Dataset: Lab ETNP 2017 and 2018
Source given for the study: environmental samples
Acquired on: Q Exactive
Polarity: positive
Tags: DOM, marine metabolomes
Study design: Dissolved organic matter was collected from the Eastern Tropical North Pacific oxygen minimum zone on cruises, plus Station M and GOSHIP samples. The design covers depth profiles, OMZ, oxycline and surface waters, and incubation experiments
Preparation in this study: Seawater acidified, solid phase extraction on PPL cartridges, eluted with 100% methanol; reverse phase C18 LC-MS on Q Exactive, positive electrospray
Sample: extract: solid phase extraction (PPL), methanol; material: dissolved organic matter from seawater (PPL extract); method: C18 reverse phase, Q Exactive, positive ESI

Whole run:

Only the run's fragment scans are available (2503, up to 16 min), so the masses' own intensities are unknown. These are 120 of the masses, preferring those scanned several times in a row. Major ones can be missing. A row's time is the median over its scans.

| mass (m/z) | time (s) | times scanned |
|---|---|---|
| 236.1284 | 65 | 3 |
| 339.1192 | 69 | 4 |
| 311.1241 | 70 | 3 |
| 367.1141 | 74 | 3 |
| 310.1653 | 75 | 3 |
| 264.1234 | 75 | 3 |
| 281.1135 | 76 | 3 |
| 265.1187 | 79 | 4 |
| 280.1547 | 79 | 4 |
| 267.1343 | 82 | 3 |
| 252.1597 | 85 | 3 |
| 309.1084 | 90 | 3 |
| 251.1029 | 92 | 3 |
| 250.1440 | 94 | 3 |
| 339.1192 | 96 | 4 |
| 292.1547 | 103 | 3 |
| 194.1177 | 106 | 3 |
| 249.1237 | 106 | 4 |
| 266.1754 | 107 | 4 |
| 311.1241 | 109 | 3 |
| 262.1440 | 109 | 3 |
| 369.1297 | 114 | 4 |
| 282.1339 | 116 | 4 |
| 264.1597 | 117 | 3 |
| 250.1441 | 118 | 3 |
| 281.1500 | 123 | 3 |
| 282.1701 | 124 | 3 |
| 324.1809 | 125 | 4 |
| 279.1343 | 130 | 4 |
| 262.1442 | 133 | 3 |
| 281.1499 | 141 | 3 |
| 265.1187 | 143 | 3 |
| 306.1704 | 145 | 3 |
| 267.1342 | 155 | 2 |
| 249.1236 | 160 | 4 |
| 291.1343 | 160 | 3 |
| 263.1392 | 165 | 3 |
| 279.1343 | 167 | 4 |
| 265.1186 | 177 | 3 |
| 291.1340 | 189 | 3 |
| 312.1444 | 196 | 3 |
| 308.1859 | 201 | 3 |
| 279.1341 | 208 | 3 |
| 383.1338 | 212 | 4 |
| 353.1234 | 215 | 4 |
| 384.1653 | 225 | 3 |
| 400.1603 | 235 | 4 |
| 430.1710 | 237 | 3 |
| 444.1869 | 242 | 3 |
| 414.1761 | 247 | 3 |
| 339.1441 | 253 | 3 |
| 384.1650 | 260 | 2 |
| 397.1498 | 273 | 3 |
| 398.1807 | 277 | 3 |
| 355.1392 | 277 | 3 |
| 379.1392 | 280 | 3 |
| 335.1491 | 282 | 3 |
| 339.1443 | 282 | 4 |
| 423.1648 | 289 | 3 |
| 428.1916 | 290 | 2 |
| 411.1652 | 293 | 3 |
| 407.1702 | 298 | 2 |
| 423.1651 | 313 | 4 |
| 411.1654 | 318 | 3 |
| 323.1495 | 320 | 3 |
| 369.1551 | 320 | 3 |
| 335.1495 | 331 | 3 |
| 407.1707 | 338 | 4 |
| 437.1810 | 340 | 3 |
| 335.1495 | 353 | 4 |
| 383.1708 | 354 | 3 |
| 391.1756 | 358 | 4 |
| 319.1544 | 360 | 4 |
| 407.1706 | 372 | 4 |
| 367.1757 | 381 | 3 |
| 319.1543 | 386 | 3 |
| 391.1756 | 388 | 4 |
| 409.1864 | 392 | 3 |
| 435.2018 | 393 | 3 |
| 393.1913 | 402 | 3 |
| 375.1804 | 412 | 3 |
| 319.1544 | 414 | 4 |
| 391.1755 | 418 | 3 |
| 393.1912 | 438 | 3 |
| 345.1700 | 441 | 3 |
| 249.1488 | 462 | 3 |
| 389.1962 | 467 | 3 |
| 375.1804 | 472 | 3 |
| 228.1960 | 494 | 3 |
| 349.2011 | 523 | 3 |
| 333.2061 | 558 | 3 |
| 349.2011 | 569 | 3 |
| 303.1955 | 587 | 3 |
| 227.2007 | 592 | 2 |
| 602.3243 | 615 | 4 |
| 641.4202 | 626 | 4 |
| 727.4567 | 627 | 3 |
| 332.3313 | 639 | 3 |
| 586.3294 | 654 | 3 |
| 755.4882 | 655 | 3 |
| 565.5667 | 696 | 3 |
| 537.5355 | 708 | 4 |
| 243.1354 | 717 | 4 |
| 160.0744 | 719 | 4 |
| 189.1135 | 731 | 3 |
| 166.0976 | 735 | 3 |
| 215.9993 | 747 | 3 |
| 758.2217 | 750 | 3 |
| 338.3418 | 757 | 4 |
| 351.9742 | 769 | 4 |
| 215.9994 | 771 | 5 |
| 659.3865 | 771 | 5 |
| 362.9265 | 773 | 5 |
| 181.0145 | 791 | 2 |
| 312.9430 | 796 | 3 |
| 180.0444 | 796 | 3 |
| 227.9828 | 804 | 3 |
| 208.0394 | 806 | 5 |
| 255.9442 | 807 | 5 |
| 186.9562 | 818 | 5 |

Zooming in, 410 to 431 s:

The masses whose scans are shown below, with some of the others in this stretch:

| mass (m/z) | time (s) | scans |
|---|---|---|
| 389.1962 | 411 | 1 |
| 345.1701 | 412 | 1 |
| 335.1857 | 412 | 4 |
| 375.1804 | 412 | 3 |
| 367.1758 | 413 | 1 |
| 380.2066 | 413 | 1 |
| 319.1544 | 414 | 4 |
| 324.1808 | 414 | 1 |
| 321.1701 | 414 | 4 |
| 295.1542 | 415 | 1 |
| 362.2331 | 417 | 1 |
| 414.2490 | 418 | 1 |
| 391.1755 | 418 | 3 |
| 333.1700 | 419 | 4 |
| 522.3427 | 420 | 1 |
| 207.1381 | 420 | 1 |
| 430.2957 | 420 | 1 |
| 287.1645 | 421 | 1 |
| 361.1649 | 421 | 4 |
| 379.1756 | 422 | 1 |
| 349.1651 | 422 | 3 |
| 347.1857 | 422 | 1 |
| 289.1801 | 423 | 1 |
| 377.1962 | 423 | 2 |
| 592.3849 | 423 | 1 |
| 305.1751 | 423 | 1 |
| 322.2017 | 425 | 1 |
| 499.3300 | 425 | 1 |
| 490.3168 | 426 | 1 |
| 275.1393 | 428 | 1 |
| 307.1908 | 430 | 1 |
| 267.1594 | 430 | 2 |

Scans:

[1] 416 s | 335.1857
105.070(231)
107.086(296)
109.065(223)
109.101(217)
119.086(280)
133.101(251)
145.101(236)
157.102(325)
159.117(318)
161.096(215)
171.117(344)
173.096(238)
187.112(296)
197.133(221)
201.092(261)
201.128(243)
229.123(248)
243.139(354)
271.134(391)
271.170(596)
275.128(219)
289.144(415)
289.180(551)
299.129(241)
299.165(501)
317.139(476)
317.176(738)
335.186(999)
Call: Ion formula C19H27O5+; adduct and structure open.
Annotated peaks:
  105.070 C8H9+
  107.086 C8H11+
  109.065 C7H9O+
  109.101 C8H13+
  119.086 C9H11+
  157.102 C12H13+
  159.117 C12H15+
  161.096 C11H13O+
  171.117 C13H15+
  173.096 C12H13O+
  187.112 C13H15O+
  197.133 C15H17+
  201.092 C13H13O2+
  201.128 C14H17O+
  229.123 C15H17O2+
  243.139 C16H19O2+ loss of C3H8O3
  271.134 C17H19O3+
  271.170 C18H23O2+ loss of CH2O2 + H2O
  275.128 C16H19O4+ loss of C3H8O
  289.144 C17H21O4+ loss of C2H6O
  289.180 C18H25O3+ loss of CH2O2
  299.165 C19H23O3+ loss of 2 H2O
  317.176 C19H25O4+ loss of H2O
  335.186 precursor

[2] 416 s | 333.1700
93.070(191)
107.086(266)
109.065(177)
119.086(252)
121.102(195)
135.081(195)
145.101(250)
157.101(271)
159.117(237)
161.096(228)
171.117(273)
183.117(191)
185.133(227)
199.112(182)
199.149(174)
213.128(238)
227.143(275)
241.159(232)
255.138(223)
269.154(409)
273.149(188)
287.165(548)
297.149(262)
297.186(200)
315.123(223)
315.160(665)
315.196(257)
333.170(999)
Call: Ion formula C19H25O5+; adduct and structure open.
Annotated peaks:
  93.070 C7H9+
  107.086 C8H11+
  109.065 C7H9O+
  119.086 C9H11+
  121.102 C9H13+
  135.081 C9H11O+
  157.101 C12H13+
  159.117 C12H15+
  161.096 C11H13O+
  171.117 C13H15+
  183.117 C14H15+
  185.133 C14H17+
  199.112 C14H15O+
  199.149 C15H19+
  213.128 C15H17O+
  227.143 C16H19O+
  241.159 C17H21O+ loss of C2H4O4
  255.138 C17H19O2+ loss of C2H6O3
  269.154 C18H21O2+ loss of CH2O2 + H2O
  273.149 C17H21O3+ loss of C2H4O2
  287.165 C18H23O3+ loss of CH2O2
  297.149 C19H21O3+ loss of 2 H2O
  315.160 C19H23O4+ loss of H2O
  333.170 precursor

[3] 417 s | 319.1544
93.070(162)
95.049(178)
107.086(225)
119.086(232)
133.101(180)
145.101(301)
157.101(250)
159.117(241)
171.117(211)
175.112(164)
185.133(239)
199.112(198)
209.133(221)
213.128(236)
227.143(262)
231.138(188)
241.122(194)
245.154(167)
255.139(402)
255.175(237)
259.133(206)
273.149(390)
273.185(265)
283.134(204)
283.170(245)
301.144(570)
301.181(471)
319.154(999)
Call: Ion formula C18H23O5+; adduct and structure open.
Annotated peaks:
  93.070 C7H9+
  95.049 C6H7O+
  107.086 C8H11+
  119.086 C9H11+
  157.101 C12H13+
  159.117 C12H15+
  171.117 C13H15+
  175.112 C12H15O+
  185.133 C14H17+
  199.112 C14H15O+
  209.133 C16H17+
  213.128 C15H17O+
  227.143 C16H19O+ loss of C2H4O4
  231.138 C15H19O2+ loss of C3H4O3
  241.122 C16H17O2+ loss of C2H6O3
  245.154 C16H21O2+ loss of C2H2O3
  255.139 C17H19O2+ loss of CH2O2 + H2O
  259.133 C16H19O3+ loss of C2H4O2
  273.149 C17H21O3+ loss of CH2O2
  283.134 C18H19O3+ loss of 2 H2O
  301.144 C18H21O4+ loss of H2O
  319.154 precursor

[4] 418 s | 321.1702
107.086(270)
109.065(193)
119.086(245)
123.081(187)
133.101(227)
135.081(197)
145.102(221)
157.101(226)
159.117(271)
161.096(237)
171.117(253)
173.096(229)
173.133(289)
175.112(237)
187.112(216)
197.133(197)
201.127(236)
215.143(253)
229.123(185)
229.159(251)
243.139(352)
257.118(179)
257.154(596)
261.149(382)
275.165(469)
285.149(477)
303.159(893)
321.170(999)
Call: Ion C18H25O5+, likely [M+H]+ of C18H24O5; structure open.
Annotated peaks:
  107.086 C8H11+
  109.065 C7H9O+
  119.086 C9H11+
  123.081 C8H11O+
  135.081 C9H11O+
  157.101 C12H13+
  159.117 C12H15+
  161.096 C11H13O+
  171.117 C13H15+
  173.096 C12H13O+
  173.133 C13H17+
  175.112 C12H15O+
  187.112 C13H15O+
  197.133 C15H17+
  201.127 C14H17O+
  215.143 C15H19O+
  229.123 C15H17O2+ loss of C3H8O3
  229.159 C16H21O+ loss of C2H4O4
  243.139 C16H19O2+ loss of C2H6O3
  257.118 C16H17O3+
  257.154 C17H21O2+ loss of CH2O2 + H2O
  261.149 C16H21O3+ loss of C2H4O2
  275.165 C17H23O3+ loss of CH2O2
  285.149 C18H21O3+ loss of 2 H2O
  303.159 C18H23O4+ loss of H2O
  321.170 precursor

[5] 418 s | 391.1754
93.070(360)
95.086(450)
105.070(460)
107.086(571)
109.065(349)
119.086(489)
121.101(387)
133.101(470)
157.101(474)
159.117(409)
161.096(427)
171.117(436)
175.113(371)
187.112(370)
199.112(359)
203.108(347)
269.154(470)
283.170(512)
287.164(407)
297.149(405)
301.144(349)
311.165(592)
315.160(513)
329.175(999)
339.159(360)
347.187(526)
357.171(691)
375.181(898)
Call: Ion formula C21H27O7+; adduct and structure open.
Annotated peaks:
  93.070 C7H9+
  95.086 C7H11+
  105.070 C8H9+
  107.086 C8H11+
  109.065 C7H9O+
  119.086 C9H11+
  121.101 C9H13+
  157.101 C12H13+
  159.117 C12H15+
  161.096 C11H13O+
  171.117 C13H15+
  175.113 C12H15O+
  187.112 C13H15O+
  199.112 C14H15O+
  203.108 C13H15O2+
  269.154 C18H21O2+
  283.170 C19H23O2+
  287.164 C18H23O3+
  297.149 C19H21O3+ loss of C2H6O4
  301.144 C18H21O4+ loss of C3H6O3
  311.165 C20H23O3+ loss of CH4O4
  315.160 C19H23O4+ loss of C2H4O3
  329.175 C20H25O4+ loss of CH2O3
  347.187 C20H27O5+ loss of CO2

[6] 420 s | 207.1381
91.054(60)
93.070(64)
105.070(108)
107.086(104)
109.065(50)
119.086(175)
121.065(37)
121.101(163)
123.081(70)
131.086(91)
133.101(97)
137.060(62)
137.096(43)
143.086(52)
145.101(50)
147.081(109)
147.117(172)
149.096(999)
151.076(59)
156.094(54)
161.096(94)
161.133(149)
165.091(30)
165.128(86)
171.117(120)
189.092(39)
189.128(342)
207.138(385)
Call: Ion C13H19O2+, likely [M+H]+ of C13H18O2; structure open.
Ranked candidates for C13H18O2 [M+H]+:
  7% 4-Oxo-b-ionone, CC(=O)C=CC1=C(C)C(=O)CCC1(C)C
  6% CC1=CCC2(O1)C(C)=CC(=O)CC2(C)C
  5% 3,5,5-trimethyl-4-[(E)-3-oxobut-1-enyl]cyclohex-3-en-1-one, CC(=O)C=CC1=C(C)CC(=O)CC1(C)C
  82% not listed
Annotated peaks:
  91.054 C7H7+
  93.070 C7H9+
  105.070 C8H9+
  107.086 C8H11+
  109.065 C7H9O+ loss of C6H10O
  119.086 C9H11+ loss of C4H8O2
  121.101 C9H13+ loss of C4H6O2
  123.081 C8H11O+ loss of C5H8O
  131.086 C10H11+ loss of C3H8O2
  137.060 C8H9O2+ loss of C5H10
  137.096 C9H13O+ loss of C4H6O
  143.086 C11H11+
  147.081 C10H11O+ loss of C3H8O
  147.117 C11H15+ loss of C2H4O2
  149.096 C10H13O+ loss of C3H6O
  151.076 C9H11O2+ loss of C4H8
  161.096 C11H13O+ loss of C2H6O
  161.133 C12H17+ loss of CH2O2
  165.128 C11H17O+ loss of C2H2O
  171.117 C13H15+ loss of 2 H2O
  189.128 C13H17O+ loss of H2O
  207.138 precursor

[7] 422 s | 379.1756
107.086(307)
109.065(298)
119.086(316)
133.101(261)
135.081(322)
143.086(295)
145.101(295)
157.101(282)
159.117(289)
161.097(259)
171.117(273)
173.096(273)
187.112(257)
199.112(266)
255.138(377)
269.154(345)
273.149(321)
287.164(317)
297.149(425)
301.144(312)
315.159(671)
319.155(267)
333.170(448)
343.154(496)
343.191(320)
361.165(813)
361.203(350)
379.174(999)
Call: Ion C20H27O7+, likely [M+H]+ of C20H26O7; structure open.
Annotated peaks:
  107.086 C8H11+
  109.065 C7H9O+
  119.086 C9H11+
  135.081 C9H11O+
  143.086 C11H11+
  157.101 C12H13+
  159.117 C12H15+
  161.097 C11H13O+
  171.117 C13H15+
  173.096 C12H13O+
  187.112 C13H15O+
  199.112 C14H15O+
  255.138 C17H19O2+
  269.154 C18H21O2+
  273.149 C17H21O3+
  287.164 C18H23O3+ loss of C2H4O4
  297.149 C19H21O3+
  301.144 C18H21O4+ loss of C2H6O3
  315.159 C19H23O4+ loss of CH2O2 + H2O
  319.155 C18H23O5+ loss of C2H4O2
  333.170 C19H25O5+ loss of CH2O2
  343.154 C20H23O5+ loss of 2 H2O
  361.165 C20H25O6+ loss of H2O
  379.174 precursor

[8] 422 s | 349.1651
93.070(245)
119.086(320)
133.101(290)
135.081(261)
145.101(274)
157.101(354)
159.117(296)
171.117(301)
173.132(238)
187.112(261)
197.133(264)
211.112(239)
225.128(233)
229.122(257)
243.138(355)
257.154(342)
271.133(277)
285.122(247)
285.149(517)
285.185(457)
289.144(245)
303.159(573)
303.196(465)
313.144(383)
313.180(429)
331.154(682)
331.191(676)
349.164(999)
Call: Ion C19H25O6+, likely [M+H]+ of C19H24O6; structure open.
Annotated peaks:
  93.070 C7H9+
  119.086 C9H11+
  135.081 C9H11O+
  157.101 C12H13+
  159.117 C12H15+
  171.117 C13H15+
  173.132 C13H17+
  187.112 C13H15O+
  197.133 C15H17+
  211.112 C15H15O+
  225.128 C16H17O+
  229.122 C15H17O2+
  243.138 C16H19O2+
  257.154 C17H21O2+ loss of C2H4O4
  271.133 C17H19O3+ loss of C2H6O3
  285.149 C18H21O3+ loss of CH2O2 + H2O
  289.144 C17H21O4+ loss of C2H4O2
  303.159 C18H23O4+ loss of CH2O2
  313.144 C19H21O4+ loss of 2 H2O
  331.154 C19H23O5+ loss of H2O
  349.164 precursor

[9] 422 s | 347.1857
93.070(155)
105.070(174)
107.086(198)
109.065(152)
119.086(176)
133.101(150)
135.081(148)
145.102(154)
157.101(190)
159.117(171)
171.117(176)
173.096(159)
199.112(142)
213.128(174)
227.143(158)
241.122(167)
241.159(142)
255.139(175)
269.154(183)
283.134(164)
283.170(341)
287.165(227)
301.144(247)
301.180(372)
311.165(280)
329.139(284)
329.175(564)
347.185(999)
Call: Ion formula C20H27O5+; adduct and structure open.
Annotated peaks:
  93.070 C7H9+
  105.070 C8H9+
  107.086 C8H11+
  109.065 C7H9O+
  119.086 C9H11+
  135.081 C9H11O+
  157.101 C12H13+
  159.117 C12H15+
  171.117 C13H15+
  173.096 C12H13O+
  199.112 C14H15O+
  213.128 C15H17O+
  227.143 C16H19O+
  241.122 C16H17O2+
  241.159 C17H21O+
  255.139 C17H19O2+ loss of C3H8O3
  269.154 C18H21O2+ loss of C2H6O3
  283.134 C18H19O3+
  283.170 C19H23O2+ loss of CH2O2 + H2O
  287.165 C18H23O3+ loss of C2H4O2
  301.144 C18H21O4+ loss of C2H6O
  301.180 C19H25O3+ loss of CH2O2
  311.165 C20H23O3+ loss of 2 H2O
  329.175 C20H25O4+ loss of H2O
  347.185 precursor

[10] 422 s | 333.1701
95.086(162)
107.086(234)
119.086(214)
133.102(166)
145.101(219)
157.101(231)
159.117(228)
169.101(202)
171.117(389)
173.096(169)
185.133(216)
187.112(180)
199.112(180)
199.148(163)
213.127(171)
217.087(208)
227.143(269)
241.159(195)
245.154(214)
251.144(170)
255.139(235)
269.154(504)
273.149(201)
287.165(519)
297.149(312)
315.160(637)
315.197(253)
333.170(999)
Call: Ion formula C19H25O5+; adduct and structure open.
Annotated peaks:
  95.086 C7H11+
  107.086 C8H11+
  119.086 C9H11+
  157.101 C12H13+
  159.117 C12H15+
  169.101 C13H13+
  171.117 C13H15+
  173.096 C12H13O+
  185.133 C14H17+
  187.112 C13H15O+
  199.112 C14H15O+
  199.148 C15H19+
  213.127 C15H17O+
  217.087 C13H13O3+
  227.143 C16H19O+
  241.159 C17H21O+ loss of C2H4O4
  245.154 C16H21O2+ loss of C3H4O3
  251.144 C18H19O+
  255.139 C17H19O2+ loss of C2H6O3
  269.154 C18H21O2+ loss of CH2O2 + H2O
  273.149 C17H21O3+ loss of C2H4O2
  287.165 C18H23O3+ loss of CH2O2
  297.149 C19H21O3+ loss of 2 H2O
  315.160 C19H23O4+ loss of H2O
  333.170 precursor

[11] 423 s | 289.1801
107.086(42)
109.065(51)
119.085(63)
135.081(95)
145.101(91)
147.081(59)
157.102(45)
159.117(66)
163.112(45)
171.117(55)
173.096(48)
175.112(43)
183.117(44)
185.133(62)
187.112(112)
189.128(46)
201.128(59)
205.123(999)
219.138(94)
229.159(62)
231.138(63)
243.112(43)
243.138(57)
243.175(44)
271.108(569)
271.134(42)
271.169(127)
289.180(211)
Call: Ion formula C18H25O3+; adduct and structure open.
Annotated peaks:
  107.086 C8H11+
  109.065 C7H9O+
  119.085 C9H11+
  135.081 C9H11O+
  147.081 C10H11O+
  157.102 C12H13+
  159.117 C12H15+
  163.112 C11H15O+
  171.117 C13H15+
  173.096 C12H13O+
  175.112 C12H15O+
  183.117 C14H15+
  185.133 C14H17+
  187.112 C13H15O+
  189.128 C13H17O+
  201.128 C14H17O+ loss of C4H8O2
  205.123 C13H17O2+ loss of C5H8O
  219.138 C14H19O2+ loss of C4H6O
  229.159 C16H21O+ loss of C2H4O2
  231.138 C15H19O2+ loss of C3H6O
  243.138 C16H19O2+ loss of C2H6O
  243.175 C17H23O+ loss of CH2O2
  271.169 C18H23O2+ loss of H2O
  289.180 precursor

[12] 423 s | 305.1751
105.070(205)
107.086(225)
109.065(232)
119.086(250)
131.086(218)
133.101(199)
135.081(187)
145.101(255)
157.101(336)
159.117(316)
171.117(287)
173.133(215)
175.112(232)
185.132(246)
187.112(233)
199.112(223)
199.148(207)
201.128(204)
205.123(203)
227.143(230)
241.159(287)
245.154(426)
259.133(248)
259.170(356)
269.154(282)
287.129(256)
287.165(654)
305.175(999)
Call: Ion formula C18H25O4+; adduct and structure open.
Annotated peaks:
  105.070 C8H9+
  107.086 C8H11+
  109.065 C7H9O+
  119.086 C9H11+
  131.086 C10H11+
  135.081 C9H11O+
  157.101 C12H13+
  159.117 C12H15+
  171.117 C13H15+
  173.133 C13H17+
  175.112 C12H15O+
  185.132 C14H17+
  187.112 C13H15O+
  199.112 C14H15O+
  199.148 C15H19+
  201.128 C14H17O+
  205.123 C13H17O2+
  227.143 C16H19O+ loss of C2H6O3
  241.159 C17H21O+ loss of CH2O2 + H2O
  245.154 C16H21O2+ loss of C2H4O2
  259.133 C16H19O3+ loss of C2H6O
  259.170 C17H23O2+ loss of CH2O2
  269.154 C18H21O2+ loss of 2 H2O
  287.165 C18H23O3+ loss of H2O
  305.175 precursor

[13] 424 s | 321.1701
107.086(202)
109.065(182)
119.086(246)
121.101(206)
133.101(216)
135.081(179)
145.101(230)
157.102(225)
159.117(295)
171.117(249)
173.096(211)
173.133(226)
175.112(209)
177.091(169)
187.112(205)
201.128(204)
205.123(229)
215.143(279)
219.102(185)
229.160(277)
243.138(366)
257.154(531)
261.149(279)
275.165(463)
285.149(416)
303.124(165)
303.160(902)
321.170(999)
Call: Ion C18H25O5+, likely [M+H]+ of C18H24O5; structure open.
Annotated peaks:
  107.086 C8H11+
  109.065 C7H9O+
  119.086 C9H11+
  121.101 C9H13+
  135.081 C9H11O+
  157.102 C12H13+
  159.117 C12H15+
  171.117 C13H15+
  173.096 C12H13O+
  173.133 C13H17+
  175.112 C12H15O+
  177.091 C11H13O2+
  187.112 C13H15O+
  201.128 C14H17O+
  205.123 C13H17O2+
  215.143 C15H19O+
  219.102 C13H15O3+
  229.160 C16H21O+ loss of C2H4O4
  243.138 C16H19O2+ loss of C2H6O3
  257.154 C17H21O2+ loss of CH2O2 + H2O
  261.149 C16H21O3+ loss of C2H4O2
  275.165 C17H23O3+ loss of CH2O2
  285.149 C18H21O3+ loss of 2 H2O
  303.160 C18H23O4+ loss of H2O
  321.170 precursor

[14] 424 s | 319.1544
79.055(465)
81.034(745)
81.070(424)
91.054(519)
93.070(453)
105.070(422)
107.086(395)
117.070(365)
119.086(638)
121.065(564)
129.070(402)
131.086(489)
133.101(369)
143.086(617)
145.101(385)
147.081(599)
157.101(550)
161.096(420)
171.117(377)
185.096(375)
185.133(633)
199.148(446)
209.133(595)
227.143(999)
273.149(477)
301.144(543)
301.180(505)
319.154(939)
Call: Precursor ion composition C18H23O5+; no structure assigned.
Annotated peaks:
  79.055 C6H7+
  81.034 C5H5O+
  81.070 C6H9+
  91.054 C7H7+
  93.070 C7H9+
  105.070 C8H9+
  107.086 C8H11+
  117.070 C9H9+
  119.086 C9H11+
  121.065 C8H9O+
  129.070 C10H9+
  131.086 C10H11+
  143.086 C11H11+
  147.081 C10H11O+
  157.101 C12H13+
  161.096 C11H13O+
  171.117 C13H15+
  185.096 C13H13O+
  185.133 C14H17+
  199.148 C15H19+
  209.133 C16H17+
  227.143 C16H19O+ loss of C2H4O4
  273.149 C17H21O3+ loss of CH2O2
  301.144 C18H21O4+ loss of H2O
  319.154 precursor

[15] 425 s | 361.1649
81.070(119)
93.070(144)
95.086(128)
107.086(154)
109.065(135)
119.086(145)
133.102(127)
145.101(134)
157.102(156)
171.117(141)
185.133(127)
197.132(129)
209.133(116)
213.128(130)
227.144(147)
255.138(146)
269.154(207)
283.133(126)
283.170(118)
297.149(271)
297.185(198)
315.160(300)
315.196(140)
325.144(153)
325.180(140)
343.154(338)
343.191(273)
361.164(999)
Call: Ion C20H25O6+, likely [M+H]+ of C20H24O6; structure open.
Annotated peaks:
  81.070 C6H9+
  93.070 C7H9+
  95.086 C7H11+
  107.086 C8H11+
  109.065 C7H9O+
  119.086 C9H11+
  157.102 C12H13+
  171.117 C13H15+
  185.133 C14H17+
  197.132 C15H17+
  209.133 C16H17+
  213.128 C15H17O+
  227.144 C16H19O+
  255.138 C17H19O2+
  269.154 C18H21O2+ loss of C2H4O4
  283.133 C18H19O3+ loss of C2H6O3
  283.170 C19H23O2+ loss of CH2O4
  297.149 C19H21O3+ loss of CH2O2 + H2O
  315.160 C19H23O4+ loss of CH2O2
  325.144 C20H21O4+ loss of 2 H2O
  343.154 C20H23O5+ loss of H2O
  361.164 precursor

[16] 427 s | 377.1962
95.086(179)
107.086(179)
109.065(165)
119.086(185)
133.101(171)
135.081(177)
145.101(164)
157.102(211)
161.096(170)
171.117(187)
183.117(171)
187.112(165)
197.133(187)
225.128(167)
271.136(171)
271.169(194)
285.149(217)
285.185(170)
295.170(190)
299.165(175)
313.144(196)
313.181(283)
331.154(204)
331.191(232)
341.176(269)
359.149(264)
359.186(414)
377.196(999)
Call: Ion C21H29O6+, likely [M+H]+ of C21H28O6; structure open.
Annotated peaks:
  95.086 C7H11+
  107.086 C8H11+
  109.065 C7H9O+
  119.086 C9H11+
  135.081 C9H11O+
  157.102 C12H13+
  161.096 C11H13O+
  171.117 C13H15+
  183.117 C14H15+
  187.112 C13H15O+
  197.133 C15H17+
  225.128 C16H17O+
  271.169 C18H23O2+
  285.149 C18H21O3+ loss of C3H8O3
  285.185 C19H25O2+ loss of C2H4O4
  295.170 C20H23O2+
  299.165 C19H23O3+ loss of C2H6O3
  313.144 C19H21O4+
  313.181 C20H25O3+ loss of CH2O2 + H2O
  331.154 C19H23O5+ loss of C2H6O
  331.191 C20H27O4+ loss of CH2O2
  341.176 C21H25O4+ loss of 2 H2O
  359.186 C21H27O5+ loss of H2O
  377.196 precursor

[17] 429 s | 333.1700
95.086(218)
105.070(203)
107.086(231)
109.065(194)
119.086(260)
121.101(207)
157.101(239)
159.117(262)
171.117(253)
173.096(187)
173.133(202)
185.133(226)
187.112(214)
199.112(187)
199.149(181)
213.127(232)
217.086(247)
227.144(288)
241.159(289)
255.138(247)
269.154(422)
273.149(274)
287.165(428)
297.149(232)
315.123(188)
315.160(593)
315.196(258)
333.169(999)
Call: Ion formula C19H25O5+; adduct and structure open.
Annotated peaks:
  95.086 C7H11+
  105.070 C8H9+
  107.086 C8H11+
  109.065 C7H9O+
  119.086 C9H11+
  121.101 C9H13+
  157.101 C12H13+
  159.117 C12H15+
  171.117 C13H15+
  173.096 C12H13O+
  173.133 C13H17+
  185.133 C14H17+
  187.112 C13H15O+
  199.112 C14H15O+
  199.149 C15H19+
  213.127 C15H17O+
  217.086 C13H13O3+
  227.144 C16H19O+
  241.159 C17H21O+ loss of C2H4O4
  255.138 C17H19O2+ loss of C2H6O3
  269.154 C18H21O2+ loss of CH2O2 + H2O
  273.149 C17H21O3+ loss of C2H4O2
  287.165 C18H23O3+ loss of CH2O2
  297.149 C19H21O3+ loss of 2 H2O
  315.160 C19H23O4+ loss of H2O
  333.169 precursor

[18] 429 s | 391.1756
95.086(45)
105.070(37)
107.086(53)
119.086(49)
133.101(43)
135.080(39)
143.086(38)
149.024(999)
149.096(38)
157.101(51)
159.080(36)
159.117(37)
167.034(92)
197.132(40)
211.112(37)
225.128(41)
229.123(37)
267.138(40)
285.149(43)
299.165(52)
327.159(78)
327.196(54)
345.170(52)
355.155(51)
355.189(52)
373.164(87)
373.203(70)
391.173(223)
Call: Ion C21H27O7+, likely [M+H]+ of C21H26O7; structure open.
Annotated peaks:
  95.086 C7H11+
  107.086 C8H11+
  119.086 C9H11+
  149.024 C8H5O3+
  157.101 C12H13+
  167.034 C8H7O4+
  197.132 C15H17+
  225.128 C16H17O+
  285.149 C18H21O3+
  299.165 C19H23O3+ loss of C2H4O4
  327.159 C20H23O4+ loss of CH2O2 + H2O
  345.170 C20H25O5+ loss of CH2O2
  355.155 C21H23O5+ loss of 2 H2O
  373.164 C21H25O6+ loss of H2O
  391.173 precursor

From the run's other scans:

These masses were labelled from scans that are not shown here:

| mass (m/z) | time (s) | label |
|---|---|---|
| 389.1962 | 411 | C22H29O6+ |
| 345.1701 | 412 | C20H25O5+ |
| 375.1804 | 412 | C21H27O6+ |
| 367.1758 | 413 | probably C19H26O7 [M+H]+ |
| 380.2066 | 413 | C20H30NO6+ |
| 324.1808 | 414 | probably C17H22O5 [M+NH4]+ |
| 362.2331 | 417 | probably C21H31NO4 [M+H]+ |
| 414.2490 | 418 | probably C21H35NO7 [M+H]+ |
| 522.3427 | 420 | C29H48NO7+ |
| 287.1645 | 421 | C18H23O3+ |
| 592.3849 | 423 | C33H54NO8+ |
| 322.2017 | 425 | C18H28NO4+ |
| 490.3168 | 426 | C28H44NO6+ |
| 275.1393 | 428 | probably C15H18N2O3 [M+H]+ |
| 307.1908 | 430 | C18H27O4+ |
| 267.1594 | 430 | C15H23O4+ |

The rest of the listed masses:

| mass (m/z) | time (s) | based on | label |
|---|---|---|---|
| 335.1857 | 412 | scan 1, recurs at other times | C19H27O5+ (perhaps background, or a peak's tail) |
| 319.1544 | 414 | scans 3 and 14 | C18H23O5+ |
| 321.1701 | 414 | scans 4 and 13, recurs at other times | probably C18H24O5 [M+H]+ (perhaps background, or a peak's tail) |
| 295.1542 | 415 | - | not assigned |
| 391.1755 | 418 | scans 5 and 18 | probably C21H26O7 [M+H]+ |
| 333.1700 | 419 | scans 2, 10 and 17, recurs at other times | C19H25O5+ (perhaps background, or a peak's tail) |
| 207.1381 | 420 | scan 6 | probably C13H18O2 [M+H]+ |
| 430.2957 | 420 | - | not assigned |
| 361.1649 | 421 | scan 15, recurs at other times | probably C20H24O6 [M+H]+ (perhaps background, or a peak's tail) |
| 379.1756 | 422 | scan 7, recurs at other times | probably C20H26O7 [M+H]+ (perhaps background, or a peak's tail) |
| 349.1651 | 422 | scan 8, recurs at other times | probably C19H24O6 [M+H]+ (perhaps background, or a peak's tail) |
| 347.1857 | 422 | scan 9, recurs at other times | C20H27O5+ (perhaps background, or a peak's tail) |
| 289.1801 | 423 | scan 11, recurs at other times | C18H25O3+ (perhaps background, or a peak's tail) |
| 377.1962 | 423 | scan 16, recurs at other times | probably C21H28O6 [M+H]+ (perhaps background, or a peak's tail) |
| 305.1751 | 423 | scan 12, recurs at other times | C18H25O4+ (perhaps background, or a peak's tail) |
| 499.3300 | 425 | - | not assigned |